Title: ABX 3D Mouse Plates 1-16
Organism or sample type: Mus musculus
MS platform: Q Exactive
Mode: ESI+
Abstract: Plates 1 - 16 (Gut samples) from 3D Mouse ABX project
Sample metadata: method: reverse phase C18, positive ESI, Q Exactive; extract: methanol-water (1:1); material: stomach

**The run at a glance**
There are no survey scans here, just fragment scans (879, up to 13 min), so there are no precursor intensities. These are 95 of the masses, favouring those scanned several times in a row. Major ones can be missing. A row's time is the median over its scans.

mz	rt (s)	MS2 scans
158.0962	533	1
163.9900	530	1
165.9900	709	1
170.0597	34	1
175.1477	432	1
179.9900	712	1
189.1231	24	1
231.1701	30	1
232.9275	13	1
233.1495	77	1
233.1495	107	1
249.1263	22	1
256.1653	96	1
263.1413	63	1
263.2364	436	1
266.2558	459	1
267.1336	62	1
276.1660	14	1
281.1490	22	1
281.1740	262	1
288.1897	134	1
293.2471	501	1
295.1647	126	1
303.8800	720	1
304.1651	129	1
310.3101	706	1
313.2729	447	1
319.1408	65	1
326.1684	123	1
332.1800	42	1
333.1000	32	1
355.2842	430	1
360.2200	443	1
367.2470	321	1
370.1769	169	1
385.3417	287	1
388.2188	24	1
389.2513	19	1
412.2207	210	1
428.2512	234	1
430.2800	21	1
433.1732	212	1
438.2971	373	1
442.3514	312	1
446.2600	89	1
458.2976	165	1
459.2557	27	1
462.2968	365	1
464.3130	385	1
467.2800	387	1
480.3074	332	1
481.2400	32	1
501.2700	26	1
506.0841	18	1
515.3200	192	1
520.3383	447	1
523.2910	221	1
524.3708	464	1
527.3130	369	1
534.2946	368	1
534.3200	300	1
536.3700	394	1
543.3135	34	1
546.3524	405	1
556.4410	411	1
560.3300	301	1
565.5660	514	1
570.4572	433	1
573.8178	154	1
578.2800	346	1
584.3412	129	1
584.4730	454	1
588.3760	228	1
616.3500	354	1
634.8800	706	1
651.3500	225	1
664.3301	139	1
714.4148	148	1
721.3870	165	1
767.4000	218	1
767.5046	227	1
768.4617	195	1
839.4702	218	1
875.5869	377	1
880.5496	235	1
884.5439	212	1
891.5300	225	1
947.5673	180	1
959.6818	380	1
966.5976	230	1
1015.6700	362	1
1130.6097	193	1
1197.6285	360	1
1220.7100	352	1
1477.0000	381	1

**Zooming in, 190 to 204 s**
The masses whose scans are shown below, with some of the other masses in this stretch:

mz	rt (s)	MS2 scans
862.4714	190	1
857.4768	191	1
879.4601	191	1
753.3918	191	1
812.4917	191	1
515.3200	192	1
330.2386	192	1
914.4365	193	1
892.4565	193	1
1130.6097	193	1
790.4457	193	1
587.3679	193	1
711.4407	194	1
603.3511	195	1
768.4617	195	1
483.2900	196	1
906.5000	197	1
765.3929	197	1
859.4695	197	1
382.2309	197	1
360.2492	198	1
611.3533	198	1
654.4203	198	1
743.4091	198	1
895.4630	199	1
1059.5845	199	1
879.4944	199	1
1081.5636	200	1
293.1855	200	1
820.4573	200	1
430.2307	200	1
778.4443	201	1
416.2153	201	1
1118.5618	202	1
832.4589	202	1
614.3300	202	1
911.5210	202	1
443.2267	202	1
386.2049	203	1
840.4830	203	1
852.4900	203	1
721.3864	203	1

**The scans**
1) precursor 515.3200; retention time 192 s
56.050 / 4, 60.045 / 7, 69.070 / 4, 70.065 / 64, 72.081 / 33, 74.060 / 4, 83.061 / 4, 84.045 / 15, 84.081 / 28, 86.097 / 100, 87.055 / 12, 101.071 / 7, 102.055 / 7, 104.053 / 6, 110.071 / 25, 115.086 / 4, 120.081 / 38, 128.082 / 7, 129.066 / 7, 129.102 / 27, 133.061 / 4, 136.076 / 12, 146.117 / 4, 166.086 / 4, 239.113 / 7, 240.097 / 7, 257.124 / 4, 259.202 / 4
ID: Composition C23H43N6O7+; not identified further. Estimated probability 0.92.
Peaks:
- 56.050 C3H6N+
- 60.045 C2H6NO+
- 69.070 C5H9+
- 70.065 C4H8N+
- 72.081 C4H10N+
- 83.061 C4H7N2+
- 84.045 C4H6NO+
- 84.081 C5H10N+
- 86.097 C5H12N+
- 87.055 C3H7N2O+
- 101.071 C4H9N2O+
- 102.055 C4H8NO2+
- 110.071 C5H8N3+
- 115.086 C5H11N2O+
- 120.081 C8H10N+
- 128.082 C5H10N3O+
- 129.066 C5H9N2O2+
- 129.102 C6H13N2O+
- 136.076 C8H10NO+
- 240.097 C10H14N3O4+

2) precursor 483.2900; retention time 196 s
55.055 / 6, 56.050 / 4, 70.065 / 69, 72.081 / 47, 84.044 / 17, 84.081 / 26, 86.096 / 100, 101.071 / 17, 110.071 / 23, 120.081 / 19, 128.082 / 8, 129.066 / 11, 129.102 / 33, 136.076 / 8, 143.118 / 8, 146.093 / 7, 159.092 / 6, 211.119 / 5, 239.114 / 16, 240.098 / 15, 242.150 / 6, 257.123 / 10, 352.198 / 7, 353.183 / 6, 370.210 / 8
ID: Best ion formula, uncertain: C25H43N2O5S+. Another ion of the same compound would help confirm this. Estimated probability 0.53.
Peaks:
- 55.055 C4H7+
- 56.050 C3H6N+
- 70.065 C4H8N+
- 72.081 C4H10N+
- 84.044 C4H6NO+
- 84.081 C5H10N+
- 86.096 C5H12N+
- 101.071 C4H9N2O+
- 120.081 C8H10N+
- 129.066 C5H9N2O2+
- 129.102 C6H13N2O+
- 136.076 C8H10NO+
- 143.118 C7H15N2O+
- 159.092 C10H11N2+
- 239.114 C12H17NO4+•
- 257.123 C16H19NS+•

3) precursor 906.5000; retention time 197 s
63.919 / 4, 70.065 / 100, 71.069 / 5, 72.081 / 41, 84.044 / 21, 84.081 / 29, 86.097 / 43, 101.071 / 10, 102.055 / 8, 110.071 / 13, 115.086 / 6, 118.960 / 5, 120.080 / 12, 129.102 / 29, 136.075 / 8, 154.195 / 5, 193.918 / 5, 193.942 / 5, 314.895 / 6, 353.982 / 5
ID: Small ions: 129.102 C6H13N2O+, 120.080 C8H10N+, 115.086 C5H11N2O+, 110.071 C5H8N3+, 102.055 C4H8NO2+, 101.071 C4H9N2O+, 86.097 C5H12N+, 84.081 C5H10N+, 84.044 C4H6NO+, 72.081 C4H10N+, 70.065 C4H8N+.

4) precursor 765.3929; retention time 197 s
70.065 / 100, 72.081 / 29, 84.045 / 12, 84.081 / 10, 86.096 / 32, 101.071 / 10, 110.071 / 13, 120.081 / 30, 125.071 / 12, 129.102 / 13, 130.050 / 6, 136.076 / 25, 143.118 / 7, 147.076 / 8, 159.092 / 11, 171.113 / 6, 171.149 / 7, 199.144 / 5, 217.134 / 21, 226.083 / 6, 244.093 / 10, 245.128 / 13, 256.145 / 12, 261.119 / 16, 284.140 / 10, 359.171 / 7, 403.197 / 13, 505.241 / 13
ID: Best ion formula, uncertain: C38H53N8O9+. Estimated probability 0.58.
Peaks:
- 70.065 C4H8N+
- 72.081 C4H10N+
- 84.045 C4H6NO+
- 84.081 C5H10N+
- 86.096 C5H12N+
- 101.071 C4H9N2O+
- 110.071 C5H8N3+
- 120.081 C8H10N+
- 125.071 C6H9N2O+
- 129.102 C6H13N2O+
- 130.050 C5H8NO3+
- 136.076 C8H10NO+
- 143.118 C7H15N2O+
- 147.076 C5H11N2O3+
- 159.092 C10H11N2+
- 171.113 C8H15N2O2+
- 171.149 C9H19N2O+
- 199.144 C10H19N2O2+
- 217.134 C13H17N2O+
- 245.128 C14H17N2O2+
- 256.145 C15H18N3O+
- 261.119 C9H17N4O5+
- 284.140 C16H18N3O2+
- 505.241 C23H33N6O7+

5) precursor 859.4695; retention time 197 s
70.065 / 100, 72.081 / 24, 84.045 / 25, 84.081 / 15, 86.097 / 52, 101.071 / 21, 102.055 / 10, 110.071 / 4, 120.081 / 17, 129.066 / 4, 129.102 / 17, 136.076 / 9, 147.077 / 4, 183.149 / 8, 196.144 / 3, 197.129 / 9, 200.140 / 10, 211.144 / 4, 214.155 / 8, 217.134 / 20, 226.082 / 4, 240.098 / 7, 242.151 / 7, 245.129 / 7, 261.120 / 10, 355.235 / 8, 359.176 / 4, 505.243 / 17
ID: Ion C40H63N10O11+, likely [M+H]+ of C40H62N10O11; structure open. Estimated probability 0.72.
Peaks:
- 70.065 C4H8N+
- 72.081 C4H10N+
- 84.045 C4H6NO+
- 84.081 C5H10N+
- 86.097 C5H12N+
- 101.071 C4H9N2O+
- 102.055 C4H8NO2+
- 120.081 C8H10N+
- 129.066 C5H9N2O2+
- 129.102 C6H13N2O+
- 136.076 C8H10NO+
- 147.077 C5H11N2O3+
- 183.149 C10H19N2O+
- 197.129 C10H17N2O2+
- 200.140 C9H18N3O2+
- 214.155 C10H20N3O2+
- 217.134 C13H17N2O+
- 240.098 C10H14N3O4+
- 242.151 C11H20N3O3+
- 245.129 C14H17N2O2+
- 261.120 C10H13N8O+

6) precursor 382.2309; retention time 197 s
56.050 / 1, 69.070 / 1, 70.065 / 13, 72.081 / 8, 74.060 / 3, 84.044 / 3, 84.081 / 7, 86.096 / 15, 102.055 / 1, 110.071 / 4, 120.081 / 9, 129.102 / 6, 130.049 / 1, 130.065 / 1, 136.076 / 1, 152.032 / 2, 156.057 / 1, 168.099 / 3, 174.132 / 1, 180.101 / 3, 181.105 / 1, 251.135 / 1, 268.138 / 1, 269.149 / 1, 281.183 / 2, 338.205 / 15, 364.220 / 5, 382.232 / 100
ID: Ion C17H33N3NaO5+, likely [M+Na]+ of C17H33N3O5; structure open. Estimated probability 0.86.
Peaks:
- 56.050 C3H6N+
- 69.070 C5H9+
- 70.065 C4H8N+
- 72.081 C4H10N+
- 74.060 C3H8NO+
- 84.044 C4H6NO+
- 84.081 C5H10N+
- 86.096 C5H12N+
- 102.055 C4H8NO2+
- 110.071 C5H8N3+
- 120.081 C8H10N+
- 129.102 C6H13N2O+
- 130.049 C5H8NO3+
- 130.065 C9H8N+
- 136.076 C8H10NO+
- 152.032 C5H7NNaO3+
- 168.099 C7H15NNaO2+
- 180.101 C10H14NO2+
- 269.149 C13H21N2O4+
- 281.183 C13H26N2NaO3+ (loss of C4H7NO2)
- 338.205 C15H29N3NaO4+ (loss of C2H4O)
- 364.220 C17H31N3NaO4+ (loss of H2O)
- 382.232 C17H33N3NaO5+ (precursor)

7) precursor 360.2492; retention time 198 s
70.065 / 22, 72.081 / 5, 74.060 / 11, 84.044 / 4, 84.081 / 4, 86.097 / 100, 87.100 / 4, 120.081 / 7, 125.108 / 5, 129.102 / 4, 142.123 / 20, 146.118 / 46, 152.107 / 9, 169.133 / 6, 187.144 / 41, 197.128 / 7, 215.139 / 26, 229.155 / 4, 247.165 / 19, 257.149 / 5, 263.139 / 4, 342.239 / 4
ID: Appears at about the same time as scan 6, and together they fit one molecule, C17H33N3O5, as [M+Na]+ there and [M+H]+ here. So this ion is probably C17H34N3O5+.
Peaks:
- 70.065 C4H8N+
- 72.081 C4H10N+
- 74.060 C3H8NO+
- 86.097 C5H12N+
- 120.081 C8H10N+
- 125.108 C7H13N2+
- 129.102 C6H13N2O+
- 142.123 C8H16NO+
- 146.118 C7H16NO2+
- 152.107 C9H14NO+
- 169.133 C9H17N2O+ (loss of C8H17NO4)
- 187.144 C9H19N2O2+ (loss of C8H15NO3)
- 197.128 C10H17N2O2+ (loss of C7H17NO3)
- 215.139 C10H19N2O3+ (loss of C7H15NO2)
- 247.165 C11H23N2O4+ (loss of C6H11NO)
- 257.149 C12H21N2O4+ (loss of C5H13NO)

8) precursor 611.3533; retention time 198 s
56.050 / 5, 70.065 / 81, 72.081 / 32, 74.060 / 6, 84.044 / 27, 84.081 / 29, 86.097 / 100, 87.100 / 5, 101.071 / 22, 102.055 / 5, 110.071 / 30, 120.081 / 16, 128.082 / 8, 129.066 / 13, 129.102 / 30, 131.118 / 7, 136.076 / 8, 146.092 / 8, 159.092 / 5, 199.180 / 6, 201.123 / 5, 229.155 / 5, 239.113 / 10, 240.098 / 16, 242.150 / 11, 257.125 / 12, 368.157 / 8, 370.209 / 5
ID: Small ions: 146.092 C5H12N3O2+, 136.076 C8H10NO+, 131.118 C6H15N2O+, 129.102 C6H13N2O+, 129.066 C5H9N2O2+, 128.082 C5H10N3O+, 120.081 C8H10N+, 110.071 C5H8N3+, 102.055 C4H8NO2+, 101.071 C4H9N2O+, 86.097 C5H12N+, 84.081 C5H10N+, 84.044 C4H6NO+, 74.060 C3H8NO+, 72.081 C4H10N+, 70.065 C4H8N+, 56.050 C3H6N+.

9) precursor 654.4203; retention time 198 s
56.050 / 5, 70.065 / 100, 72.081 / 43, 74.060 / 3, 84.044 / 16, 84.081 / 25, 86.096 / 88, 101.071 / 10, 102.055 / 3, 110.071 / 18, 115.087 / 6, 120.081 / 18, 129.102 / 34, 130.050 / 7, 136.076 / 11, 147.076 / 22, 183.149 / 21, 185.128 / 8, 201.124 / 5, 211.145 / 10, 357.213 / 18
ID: Ion C31H56N7O8+, likely [M+H]+ of C31H55N7O8; structure open. Estimated probability 0.87. Likely class: Polypeptides.
Peaks:
- 56.050 C3H6N+
- 70.065 C4H8N+
- 72.081 C4H10N+
- 84.044 C4H6NO+
- 84.081 C5H10N+
- 86.096 C5H12N+
- 101.071 C4H9N2O+
- 110.071 C5H8N3+
- 115.087 C5H11N2O+
- 120.081 C8H10N+
- 129.102 C6H13N2O+
- 130.050 C5H8NO3+
- 136.076 C8H10NO+
- 147.076 C5H11N2O3+
- 183.149 C10H19N2O+
- 185.128 C9H17N2O2+
- 201.124 C9H17N2O3+
- 211.145 C11H19N2O2+
- 357.213 C16H29N4O5+

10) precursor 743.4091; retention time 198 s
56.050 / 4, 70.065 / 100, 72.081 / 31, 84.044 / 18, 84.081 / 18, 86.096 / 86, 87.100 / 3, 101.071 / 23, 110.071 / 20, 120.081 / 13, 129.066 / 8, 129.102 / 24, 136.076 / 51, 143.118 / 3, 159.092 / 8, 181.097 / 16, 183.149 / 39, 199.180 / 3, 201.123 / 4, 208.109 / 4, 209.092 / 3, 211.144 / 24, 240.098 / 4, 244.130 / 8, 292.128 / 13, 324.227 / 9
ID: Small ions: 159.092 C10H11N2+, 136.076 C8H10NO+, 129.102 C6H13N2O+, 129.066 C5H9N2O2+, 120.081 C8H10N+, 110.071 C5H8N3+, 101.071 C4H9N2O+, 86.096 C5H12N+, 84.081 C5H10N+, 84.044 C4H6NO+, 72.081 C4H10N+, 70.065 C4H8N+.

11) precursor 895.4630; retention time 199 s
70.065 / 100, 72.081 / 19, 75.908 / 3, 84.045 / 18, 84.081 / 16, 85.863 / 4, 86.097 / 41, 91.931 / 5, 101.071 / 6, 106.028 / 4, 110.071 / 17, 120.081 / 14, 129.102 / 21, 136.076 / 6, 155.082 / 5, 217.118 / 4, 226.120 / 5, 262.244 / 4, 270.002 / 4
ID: Small ions: 136.076 C8H10NO+, 129.102 C6H13N2O+, 120.081 C8H10N+, 110.071 C5H8N3+, 101.071 C4H9N2O+, 86.097 C5H12N+, 84.081 C5H10N+, 84.045 C4H6NO+, 72.081 C4H10N+, 70.065 C4H8N+.

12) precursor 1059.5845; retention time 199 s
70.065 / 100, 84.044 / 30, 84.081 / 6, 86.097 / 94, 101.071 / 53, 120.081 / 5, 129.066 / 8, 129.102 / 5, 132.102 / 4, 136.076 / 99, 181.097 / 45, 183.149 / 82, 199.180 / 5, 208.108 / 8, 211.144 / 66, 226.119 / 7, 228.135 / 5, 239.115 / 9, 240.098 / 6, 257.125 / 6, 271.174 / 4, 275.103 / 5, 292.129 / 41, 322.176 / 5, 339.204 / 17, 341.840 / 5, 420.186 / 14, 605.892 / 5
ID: Small ions: 136.076 C8H10NO+, 129.066 C5H9N2O2+, 120.081 C8H10N+, 101.071 C4H9N2O+, 86.097 C5H12N+, 84.081 C5H10N+, 84.044 C4H6NO+, 70.065 C4H8N+.

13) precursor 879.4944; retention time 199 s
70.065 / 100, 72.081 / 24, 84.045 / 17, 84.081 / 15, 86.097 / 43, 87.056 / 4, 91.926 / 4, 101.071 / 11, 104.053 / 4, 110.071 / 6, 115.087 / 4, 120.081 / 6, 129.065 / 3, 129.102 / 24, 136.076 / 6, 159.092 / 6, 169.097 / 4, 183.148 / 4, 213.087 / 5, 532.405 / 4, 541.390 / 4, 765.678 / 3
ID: Small ions: 159.092 C10H11N2+, 136.076 C8H10NO+, 129.102 C6H13N2O+, 120.081 C8H10N+, 110.071 C5H8N3+, 101.071 C4H9N2O+, 86.097 C5H12N+, 84.081 C5H10N+, 84.045 C4H6NO+, 72.081 C4H10N+, 70.065 C4H8N+.

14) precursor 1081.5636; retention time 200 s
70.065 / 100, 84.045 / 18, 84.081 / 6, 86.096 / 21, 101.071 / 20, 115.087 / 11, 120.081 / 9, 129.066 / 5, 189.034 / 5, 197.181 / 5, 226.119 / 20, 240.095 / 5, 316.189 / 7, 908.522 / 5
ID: Small ions: 120.081 C8H10N+, 115.087 C5H11N2O+, 101.071 C4H9N2O+, 86.096 C5H12N+, 84.081 C5H10N+, 84.045 C4H6NO+, 70.065 C4H8N+.

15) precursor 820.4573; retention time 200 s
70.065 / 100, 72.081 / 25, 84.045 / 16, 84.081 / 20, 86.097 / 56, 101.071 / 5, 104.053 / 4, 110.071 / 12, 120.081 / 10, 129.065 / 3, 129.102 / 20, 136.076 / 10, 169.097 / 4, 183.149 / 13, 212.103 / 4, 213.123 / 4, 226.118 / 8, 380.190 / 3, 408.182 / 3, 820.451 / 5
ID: Small ions: 136.076 C8H10NO+, 129.102 C6H13N2O+, 120.081 C8H10N+, 110.071 C5H8N3+, 101.071 C4H9N2O+, 86.097 C5H12N+, 84.081 C5H10N+, 84.045 C4H6NO+, 72.081 C4H10N+, 70.065 C4H8N+.

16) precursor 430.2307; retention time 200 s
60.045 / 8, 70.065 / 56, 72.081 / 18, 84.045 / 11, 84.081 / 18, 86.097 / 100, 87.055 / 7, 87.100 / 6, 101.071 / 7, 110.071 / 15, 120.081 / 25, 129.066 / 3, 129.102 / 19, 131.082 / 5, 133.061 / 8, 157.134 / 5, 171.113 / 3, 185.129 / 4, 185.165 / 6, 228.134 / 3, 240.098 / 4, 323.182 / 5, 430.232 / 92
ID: Candidate ion formulas, none certain: C21H33N3NaO5+, score 0.09. Small ions: 157.134 C8H17N2O+, 131.082 C5H11N2O2+, 129.102 C6H13N2O+, 120.081 C8H10N+, 110.071 C5H8N3+, 101.071 C4H9N2O+, 87.055 C3H7N2O+, 86.097 C5H12N+, 84.081 C5H10N+, 84.045 C4H6NO+, 72.081 C4H10N+, 70.065 C4H8N+, 60.045 C2H6NO+.

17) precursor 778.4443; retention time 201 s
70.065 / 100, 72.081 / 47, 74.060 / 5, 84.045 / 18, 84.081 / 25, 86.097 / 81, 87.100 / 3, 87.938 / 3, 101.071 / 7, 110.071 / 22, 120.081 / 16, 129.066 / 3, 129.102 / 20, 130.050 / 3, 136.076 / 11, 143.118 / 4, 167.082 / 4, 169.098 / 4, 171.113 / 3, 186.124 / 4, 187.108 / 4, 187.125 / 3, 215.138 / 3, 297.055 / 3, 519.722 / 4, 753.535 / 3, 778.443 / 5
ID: Best ion formula, uncertain: C36H60N9O10+. Estimated probability 0.54.
Peaks:
- 70.065 C4H8N+
- 72.081 C4H10N+
- 74.060 C3H8NO+
- 84.045 C4H6NO+
- 84.081 C5H10N+
- 86.097 C5H12N+
- 101.071 C4H9N2O+
- 110.071 C5H8N3+
- 120.081 C8H10N+
- 129.102 C6H13N2O+
- 136.076 C8H10NO+
- 169.098 C8H13N2O2+
- 186.124 C8H16N3O2+
- 778.443 C36H60N9O10+ (precursor)

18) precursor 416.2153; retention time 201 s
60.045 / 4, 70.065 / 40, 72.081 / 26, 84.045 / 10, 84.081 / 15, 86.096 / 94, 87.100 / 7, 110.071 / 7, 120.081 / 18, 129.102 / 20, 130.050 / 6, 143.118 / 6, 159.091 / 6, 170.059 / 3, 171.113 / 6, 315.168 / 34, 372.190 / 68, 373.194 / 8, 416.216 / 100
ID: Ion C20H31N3NaO5+, likely [M+Na]+ of C20H31N3O5; structure open. Another ion of the same compound would help confirm this. Estimated probability 0.80.
Peaks:
- 70.065 C4H8N+
- 72.081 C4H10N+
- 84.045 C4H6NO+
- 84.081 C5H10N+
- 86.096 C5H12N+
- 110.071 C5H8N3+
- 120.081 C8H10N+
- 129.102 C6H13N2O+
- 130.050 C5H8NO3+
- 143.118 C7H15N2O+
- 159.091 C10H11N2+
- 171.113 C8H15N2O2+
- 315.168 C16H24N2NaO3+ (loss of C4H7NO2)
- 372.190 C18H27N3NaO4+ (loss of C2H4O)
- 416.216 C20H31N3NaO5+ (precursor)

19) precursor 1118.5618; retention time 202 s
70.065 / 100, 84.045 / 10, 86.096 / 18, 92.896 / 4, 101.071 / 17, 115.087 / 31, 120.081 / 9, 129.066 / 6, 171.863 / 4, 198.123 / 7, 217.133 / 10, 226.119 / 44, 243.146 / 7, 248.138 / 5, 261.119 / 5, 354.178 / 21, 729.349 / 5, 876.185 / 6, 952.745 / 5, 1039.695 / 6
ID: Small ions: 120.081 C8H10N+, 115.087 C5H11N2O+, 101.071 C4H9N2O+, 86.096 C5H12N+, 84.045 C4H6NO+, 70.065 C4H8N+.

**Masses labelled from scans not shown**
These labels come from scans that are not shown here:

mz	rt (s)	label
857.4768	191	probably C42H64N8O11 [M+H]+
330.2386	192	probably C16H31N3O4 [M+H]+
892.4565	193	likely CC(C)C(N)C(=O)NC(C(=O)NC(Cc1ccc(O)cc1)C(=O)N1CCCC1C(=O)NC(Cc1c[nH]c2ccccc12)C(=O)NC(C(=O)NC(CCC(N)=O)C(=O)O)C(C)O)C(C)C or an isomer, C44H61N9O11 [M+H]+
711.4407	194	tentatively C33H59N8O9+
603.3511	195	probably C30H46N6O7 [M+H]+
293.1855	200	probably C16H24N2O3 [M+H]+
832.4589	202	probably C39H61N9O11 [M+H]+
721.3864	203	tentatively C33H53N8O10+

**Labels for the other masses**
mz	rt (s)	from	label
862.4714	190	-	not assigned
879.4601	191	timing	probably [M+Na]+ of the molecule that gives 857.4768 (C42H64N8O11)
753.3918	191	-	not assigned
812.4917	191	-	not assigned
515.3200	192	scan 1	C23H43N6O7+
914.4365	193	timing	probably [M+Na]+ of the molecule that gives 892.4565 (C44H61N9O11)
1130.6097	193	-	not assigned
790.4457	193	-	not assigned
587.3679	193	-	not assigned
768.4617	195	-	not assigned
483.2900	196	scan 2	tentatively C25H43N2O5S+
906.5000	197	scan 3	not assigned
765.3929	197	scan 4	tentatively C38H53N8O9+
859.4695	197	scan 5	probably C40H62N10O11 [M+H]+
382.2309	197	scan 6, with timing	probably [M+Na]+ of the molecule that gives 360.2492 (C17H33N3O5)
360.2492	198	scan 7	probably C17H33N3O5 [M+H]+
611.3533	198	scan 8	not assigned
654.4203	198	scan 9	probably C31H55N7O8 [M+H]+
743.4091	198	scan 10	not assigned
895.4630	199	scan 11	not assigned
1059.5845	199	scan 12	not assigned
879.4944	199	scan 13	not assigned
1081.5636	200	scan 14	not assigned
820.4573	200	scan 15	not assigned
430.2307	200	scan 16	not assigned
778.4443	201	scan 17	tentatively C36H60N9O10+
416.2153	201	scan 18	probably C20H31N3O5 [M+Na]+
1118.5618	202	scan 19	not assigned
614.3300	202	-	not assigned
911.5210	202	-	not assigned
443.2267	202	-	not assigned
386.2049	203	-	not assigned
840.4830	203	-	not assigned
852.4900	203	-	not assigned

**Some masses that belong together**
- At 191 s, 2 masses probably come from one molecule, C42H64N8O11: 857.4768 [M+H]+ and 879.4601 [M+Na]+.
- At 193 s, 2 masses probably come from one molecule, likely CC(C)C(N)C(=O)NC(C(=O)NC(Cc1ccc(O)cc1)C(=O)N1CCCC1C(=O)NC(Cc1c[nH]c2ccccc12)C(=O)NC(C(=O)NC(CCC(N)=O)C(=O)O)C(C)O)C(C)C or an isomer (C44H61N9O11): 892.4565 [M+H]+ and 914.4365 [M+Na]+.
- At 198 s, 2 masses probably come from one molecule, C17H33N3O5: 360.2492 [M+H]+ and 382.2309 [M+Na]+.